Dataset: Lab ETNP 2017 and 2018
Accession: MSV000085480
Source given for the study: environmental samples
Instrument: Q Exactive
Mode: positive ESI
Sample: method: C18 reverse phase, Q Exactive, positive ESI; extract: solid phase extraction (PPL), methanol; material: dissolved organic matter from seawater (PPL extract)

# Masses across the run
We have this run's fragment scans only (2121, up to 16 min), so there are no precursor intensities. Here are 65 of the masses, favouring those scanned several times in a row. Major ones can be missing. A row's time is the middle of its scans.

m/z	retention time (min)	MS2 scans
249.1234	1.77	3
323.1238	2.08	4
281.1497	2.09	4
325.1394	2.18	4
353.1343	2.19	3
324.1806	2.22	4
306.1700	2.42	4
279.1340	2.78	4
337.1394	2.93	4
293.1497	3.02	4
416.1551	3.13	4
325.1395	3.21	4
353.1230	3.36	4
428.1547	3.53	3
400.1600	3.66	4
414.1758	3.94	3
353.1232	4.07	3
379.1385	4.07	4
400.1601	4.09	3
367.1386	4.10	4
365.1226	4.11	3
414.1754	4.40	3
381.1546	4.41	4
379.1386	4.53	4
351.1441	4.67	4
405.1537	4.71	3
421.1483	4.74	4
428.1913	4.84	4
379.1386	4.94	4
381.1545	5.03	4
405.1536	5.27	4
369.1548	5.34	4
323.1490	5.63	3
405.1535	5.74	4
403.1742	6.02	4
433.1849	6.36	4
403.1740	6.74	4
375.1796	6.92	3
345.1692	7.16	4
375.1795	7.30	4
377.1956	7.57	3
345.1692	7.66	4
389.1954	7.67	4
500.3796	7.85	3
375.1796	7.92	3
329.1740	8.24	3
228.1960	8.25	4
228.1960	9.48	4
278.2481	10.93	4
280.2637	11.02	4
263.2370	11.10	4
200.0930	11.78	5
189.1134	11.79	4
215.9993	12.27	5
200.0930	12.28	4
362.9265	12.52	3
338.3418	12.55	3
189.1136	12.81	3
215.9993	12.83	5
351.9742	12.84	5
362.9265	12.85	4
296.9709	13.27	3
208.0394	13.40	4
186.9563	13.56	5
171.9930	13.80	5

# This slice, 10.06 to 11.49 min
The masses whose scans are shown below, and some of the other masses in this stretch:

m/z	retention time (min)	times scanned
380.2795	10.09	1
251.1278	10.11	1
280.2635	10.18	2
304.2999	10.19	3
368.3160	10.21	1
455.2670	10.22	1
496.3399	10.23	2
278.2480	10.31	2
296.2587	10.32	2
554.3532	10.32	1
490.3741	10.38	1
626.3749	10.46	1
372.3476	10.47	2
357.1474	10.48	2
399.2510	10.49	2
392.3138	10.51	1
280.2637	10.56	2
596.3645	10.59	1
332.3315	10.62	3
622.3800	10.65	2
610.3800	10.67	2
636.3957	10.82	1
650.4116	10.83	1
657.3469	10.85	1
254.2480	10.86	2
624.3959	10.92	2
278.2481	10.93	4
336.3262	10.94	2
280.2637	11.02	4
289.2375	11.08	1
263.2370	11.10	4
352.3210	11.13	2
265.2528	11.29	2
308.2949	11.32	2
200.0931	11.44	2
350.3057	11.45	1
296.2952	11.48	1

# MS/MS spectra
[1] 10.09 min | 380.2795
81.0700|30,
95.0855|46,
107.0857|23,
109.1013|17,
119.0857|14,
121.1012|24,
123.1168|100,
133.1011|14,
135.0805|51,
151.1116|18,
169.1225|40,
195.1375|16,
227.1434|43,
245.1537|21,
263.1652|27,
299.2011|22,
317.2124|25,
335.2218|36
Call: C22H38NO4+; most likely C22H34O4 as [M+NH4]+. No structure assigned.
Assigned peaks: 81.0700 = C6H9+ | 95.0855 = C7H11+ | 107.0857 = C8H11+ | 109.1013 = C8H13+ | 119.0857 = C9H11+ | 121.1012 = C9H13+ | 123.1168 = C9H15+ | 133.1011 = C10H13+ | 135.0805 = C9H11O+ | 151.1116 = C10H15O+ | 169.1225 = C10H17O2+ | 195.1375 = C12H19O2+ | 263.1652 = C16H23O3+ | 299.2011 = C20H27O2+ | 317.2124 = C20H29O3+ | 335.2218 = C20H31O4+ (loss of C2H7N)

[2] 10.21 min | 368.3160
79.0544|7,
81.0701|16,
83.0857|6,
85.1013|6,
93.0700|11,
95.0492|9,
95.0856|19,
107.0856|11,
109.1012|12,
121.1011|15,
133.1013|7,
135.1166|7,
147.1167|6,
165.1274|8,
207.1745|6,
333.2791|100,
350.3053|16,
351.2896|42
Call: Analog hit: 5-(1,2,4a,5-tetramethyl-7-oxo-3,4,8,8a-tetrahydro-2H-naphthalen-1-yl)-3-methylpentanoic acid | CC1=CC(=O)CC2C1(C)CCC(C)C2(C)CCC(C)CC(=O)O | [M+NH4]+ | delta +30.0470 | +C2H6. Likely C22H38O3, observed as [M+NH4]+. The formula is firmer than the structure.
Assigned peaks: 79.0544 = C6H7+ | 81.0701 = C6H9+ | 83.0857 = C6H11+ | 85.1013 = C6H13+ | 93.0700 = C7H9+ | 95.0856 = C7H11+ | 107.0856 = C8H11+ | 109.1012 = C8H13+ | 121.1011 = C9H13+ | 133.1013 = C10H13+ | 135.1166 = C10H15+ | 147.1167 = C11H15+ | 165.1274 = C11H17O+ | 207.1745 = C14H23O+ | 333.2791 = C22H37O2+ (loss of H2O + NH3) | 351.2896 = C22H39O3+ (loss of NH3)

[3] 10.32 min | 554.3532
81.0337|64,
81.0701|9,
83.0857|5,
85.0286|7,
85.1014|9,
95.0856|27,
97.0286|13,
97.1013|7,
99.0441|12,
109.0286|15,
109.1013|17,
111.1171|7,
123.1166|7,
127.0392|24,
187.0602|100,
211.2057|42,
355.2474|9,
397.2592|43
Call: C26H52NO11+; most likely C26H48O11 as [M+NH4]+. No structure assigned. Likely class: Saccharolipids.
Assigned peaks: 81.0337 = C5H5O+ | 81.0701 = C6H9+ | 83.0857 = C6H11+ | 85.0286 = C4H5O2+ | 85.1014 = C6H13+ | 95.0856 = C7H11+ | 97.0286 = C5H5O2+ | 97.1013 = C7H13+ | 99.0441 = C5H7O2+ | 109.0286 = C6H5O2+ | 109.1013 = C8H13+ | 111.1171 = C8H15+ | 123.1166 = C9H15+ | 127.0392 = C6H7O3+ | 187.0602 = C8H11O5+ | 211.2057 = C14H27O+

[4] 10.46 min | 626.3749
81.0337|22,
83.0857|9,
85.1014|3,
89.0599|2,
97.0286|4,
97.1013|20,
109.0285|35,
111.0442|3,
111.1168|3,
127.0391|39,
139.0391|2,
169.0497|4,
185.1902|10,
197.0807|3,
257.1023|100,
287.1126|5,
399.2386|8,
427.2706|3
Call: Ion formula probably C29H56NO13+. Another ion of the same compound would help confirm this.
Assigned peaks: 81.0337 = C5H5O+ | 83.0857 = C6H11+ | 97.1013 = C7H13+ | 109.0285 = C6H5O2+ | 127.0391 = C6H7O3+ | 169.0497 = C8H9O4+ | 185.1902 = C12H25O+ | 257.1023 = C12H17O6+ | 287.1126 = C13H19O7+

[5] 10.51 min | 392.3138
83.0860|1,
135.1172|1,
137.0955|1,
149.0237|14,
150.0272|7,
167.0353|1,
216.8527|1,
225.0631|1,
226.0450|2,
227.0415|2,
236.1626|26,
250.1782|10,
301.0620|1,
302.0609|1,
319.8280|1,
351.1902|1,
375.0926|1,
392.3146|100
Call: The ion is C22H43NNaO3+. Another ion of the same compound would help confirm this.
Assigned peaks: 236.1626 = C12H23NNaO2+ | 250.1782 = C13H25NNaO2+ | 392.3146 = precursor

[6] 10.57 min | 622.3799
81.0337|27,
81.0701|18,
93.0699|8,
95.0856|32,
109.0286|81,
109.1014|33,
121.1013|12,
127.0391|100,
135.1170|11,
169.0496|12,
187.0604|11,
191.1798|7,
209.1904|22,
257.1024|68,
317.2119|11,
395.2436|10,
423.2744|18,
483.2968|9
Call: C30H56NO12+; most likely C30H52O12 as [M+NH4]+. No structure assigned.
Assigned peaks: 81.0337 = C5H5O+ | 81.0701 = C6H9+ | 93.0699 = C7H9+ | 95.0856 = C7H11+ | 109.0286 = C6H5O2+ | 109.1014 = C8H13+ | 121.1013 = C9H13+ | 127.0391 = C6H7O3+ | 135.1170 = C10H15+ | 169.0496 = C8H9O4+ | 187.0604 = C8H11O5+ | 191.1798 = C14H23+ | 209.1904 = C14H25O+ | 257.1024 = C12H17O6+ | 317.2119 = C20H29O3+

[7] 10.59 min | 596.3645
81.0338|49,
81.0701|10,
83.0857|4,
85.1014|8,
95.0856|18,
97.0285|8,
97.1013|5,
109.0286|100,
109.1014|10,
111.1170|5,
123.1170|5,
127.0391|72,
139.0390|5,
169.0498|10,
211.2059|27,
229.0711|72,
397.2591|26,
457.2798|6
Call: C28H54NO12+; most likely C28H50O12 as [M+NH4]+. No structure assigned. Likely class: Saccharolipids.
Assigned peaks: 81.0338 = C5H5O+ | 81.0701 = C6H9+ | 85.1014 = C6H13+ | 95.0856 = C7H11+ | 97.0285 = C5H5O2+ | 97.1013 = C7H13+ | 109.0286 = C6H5O2+ | 109.1014 = C8H13+ | 111.1170 = C8H15+ | 123.1170 = C9H15+ | 127.0391 = C6H7O3+ | 139.0390 = C7H7O3+ | 169.0498 = C8H9O4+ | 211.2059 = C14H27O+ | 229.0711 = C10H13O6+
Candidates for C28H50O12 [M+NH4]+, with the chance of each: Ustilipid F3, CCCCCCCCCCCCCC(=O)OC1C(OC(C)=O)C(CO)OC(OCC(O)C(O)CO)C1OC(C)=O: 0.07 | CCCCCCCCCCCCCC(=O)OC1C(O)C(COC(C)=O)OC(OCC(O)C(O)CO)C1OC(C)=O (in silico): 0.03 | something else: 0.90

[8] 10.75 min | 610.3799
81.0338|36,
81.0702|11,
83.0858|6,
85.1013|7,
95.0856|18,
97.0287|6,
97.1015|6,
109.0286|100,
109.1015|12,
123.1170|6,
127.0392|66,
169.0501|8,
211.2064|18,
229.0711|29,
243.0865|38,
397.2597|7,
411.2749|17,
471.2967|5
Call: C29H56NO12+; most likely C29H52O12 as [M+NH4]+. No structure assigned. Likely class: Saccharolipids.
Assigned peaks: 81.0338 = C5H5O+ | 81.0702 = C6H9+ | 83.0858 = C6H11+ | 85.1013 = C6H13+ | 95.0856 = C7H11+ | 97.0287 = C5H5O2+ | 97.1015 = C7H13+ | 109.0286 = C6H5O2+ | 109.1015 = C8H13+ | 123.1170 = C9H15+ | 127.0392 = C6H7O3+ | 169.0501 = C8H9O4+ | 211.2064 = C14H27O+ | 229.0711 = C10H13O6+ | 243.0865 = C11H15O6+

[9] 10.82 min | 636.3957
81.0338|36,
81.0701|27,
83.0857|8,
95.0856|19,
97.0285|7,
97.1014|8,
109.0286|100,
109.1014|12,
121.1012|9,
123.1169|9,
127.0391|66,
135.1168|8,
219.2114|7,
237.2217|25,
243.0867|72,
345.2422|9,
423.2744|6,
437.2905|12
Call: C31H58NO12+; most likely C31H54O12 as [M+NH4]+. No structure assigned.
Assigned peaks: 81.0338 = C5H5O+ | 81.0701 = C6H9+ | 83.0857 = C6H11+ | 95.0856 = C7H11+ | 97.0285 = C5H5O2+ | 97.1014 = C7H13+ | 109.0286 = C6H5O2+ | 109.1014 = C8H13+ | 121.1012 = C9H13+ | 123.1169 = C9H15+ | 127.0391 = C6H7O3+ | 135.1168 = C10H15+ | 219.2114 = C16H27+ | 237.2217 = C16H29O+ | 243.0867 = C11H15O6+ | 345.2422 = C22H33O3+

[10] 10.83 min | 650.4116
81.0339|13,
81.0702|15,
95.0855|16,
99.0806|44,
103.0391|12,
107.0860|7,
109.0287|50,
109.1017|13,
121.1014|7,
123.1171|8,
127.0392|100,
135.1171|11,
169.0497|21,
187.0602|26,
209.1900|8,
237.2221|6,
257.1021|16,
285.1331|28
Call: C32H60NO12+; most likely C32H56O12 as [M+NH4]+. No structure assigned. Likely class: Saccharolipids.
Assigned peaks: 81.0339 = C5H5O+ | 81.0702 = C6H9+ | 95.0855 = C7H11+ | 99.0806 = C6H11O+ | 103.0391 = C4H7O3+ | 107.0860 = C8H11+ | 109.0287 = C6H5O2+ | 109.1017 = C8H13+ | 121.1014 = C9H13+ | 123.1171 = C9H15+ | 127.0392 = C6H7O3+ | 135.1171 = C10H15+ | 169.0497 = C8H9O4+ | 187.0602 = C8H11O5+ | 209.1900 = C14H25O+ | 237.2221 = C16H29O+ | 257.1021 = C12H17O6+ | 285.1331 = C14H21O6+

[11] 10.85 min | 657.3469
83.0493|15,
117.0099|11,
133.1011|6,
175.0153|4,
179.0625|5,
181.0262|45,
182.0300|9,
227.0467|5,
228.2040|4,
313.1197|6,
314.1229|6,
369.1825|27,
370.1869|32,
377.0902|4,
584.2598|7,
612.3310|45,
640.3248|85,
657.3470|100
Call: Ion formula probably C31H54NaO13+. Another ion of the same compound would help confirm this.

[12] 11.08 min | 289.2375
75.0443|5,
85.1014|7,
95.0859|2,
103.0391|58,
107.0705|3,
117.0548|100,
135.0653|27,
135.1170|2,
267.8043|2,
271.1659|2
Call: C16H33O4+; most likely C16H32O4 as [M+H]+. No structure assigned.
Assigned peaks: 75.0443 = C3H7O2+ | 85.1014 = C6H13+ | 103.0391 = C4H7O3+ | 117.0548 = C5H9O3+ | 135.0653 = C5H11O4+

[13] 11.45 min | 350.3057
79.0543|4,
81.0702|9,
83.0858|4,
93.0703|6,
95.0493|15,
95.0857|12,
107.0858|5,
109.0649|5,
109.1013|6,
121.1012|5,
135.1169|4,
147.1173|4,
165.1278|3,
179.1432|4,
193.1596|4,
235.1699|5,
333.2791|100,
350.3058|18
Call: The ion is C22H40NO2+.
Assigned peaks: 79.0543 = C6H7+ | 81.0702 = C6H9+ | 83.0858 = C6H11+ | 93.0703 = C7H9+ | 95.0493 = C6H7O+ | 95.0857 = C7H11+ | 107.0858 = C8H11+ | 109.0649 = C7H9O+ | 109.1013 = C8H13+ | 121.1012 = C9H13+ | 193.1596 = C13H21O+ | 235.1699 = C15H23O2+ | 333.2791 = C22H37O2+ (loss of NH3) | 350.3058 = precursor

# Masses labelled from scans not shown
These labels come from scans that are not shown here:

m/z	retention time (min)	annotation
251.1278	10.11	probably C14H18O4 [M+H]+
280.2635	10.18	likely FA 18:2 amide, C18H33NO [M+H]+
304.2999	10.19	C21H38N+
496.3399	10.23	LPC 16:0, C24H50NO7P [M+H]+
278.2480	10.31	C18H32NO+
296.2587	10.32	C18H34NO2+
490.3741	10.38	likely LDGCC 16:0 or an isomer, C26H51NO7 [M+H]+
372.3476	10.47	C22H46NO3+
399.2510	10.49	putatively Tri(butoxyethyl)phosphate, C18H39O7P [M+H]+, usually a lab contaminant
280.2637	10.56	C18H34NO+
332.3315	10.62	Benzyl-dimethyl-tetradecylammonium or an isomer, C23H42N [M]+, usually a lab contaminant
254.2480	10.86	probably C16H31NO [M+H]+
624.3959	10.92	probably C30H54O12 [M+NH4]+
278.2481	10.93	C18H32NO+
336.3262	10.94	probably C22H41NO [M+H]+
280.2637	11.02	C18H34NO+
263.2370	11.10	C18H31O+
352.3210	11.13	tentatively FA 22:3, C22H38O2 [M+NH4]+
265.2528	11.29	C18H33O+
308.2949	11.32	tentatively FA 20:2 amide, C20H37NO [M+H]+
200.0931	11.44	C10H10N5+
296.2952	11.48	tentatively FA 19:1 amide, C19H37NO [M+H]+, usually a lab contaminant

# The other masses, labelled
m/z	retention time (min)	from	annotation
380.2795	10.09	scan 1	probably C22H34O4 [M+NH4]+
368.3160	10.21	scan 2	probably C22H38O3 [M+NH4]+
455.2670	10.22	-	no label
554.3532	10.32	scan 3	probably C26H48O11 [M+NH4]+
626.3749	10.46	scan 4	tentatively C29H56NO13+
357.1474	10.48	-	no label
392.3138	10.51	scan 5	probably C22H43NNaO3+
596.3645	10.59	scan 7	probably C28H50O12 [M+NH4]+
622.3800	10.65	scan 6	probably C30H52O12 [M+NH4]+
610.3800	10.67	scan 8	probably C29H52O12 [M+NH4]+
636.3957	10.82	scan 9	probably C31H54O12 [M+NH4]+
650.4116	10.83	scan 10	probably C32H56O12 [M+NH4]+
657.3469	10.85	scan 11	tentatively C31H54NaO13+
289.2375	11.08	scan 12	probably C16H32O4 [M+H]+
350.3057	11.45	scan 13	C22H40NO2+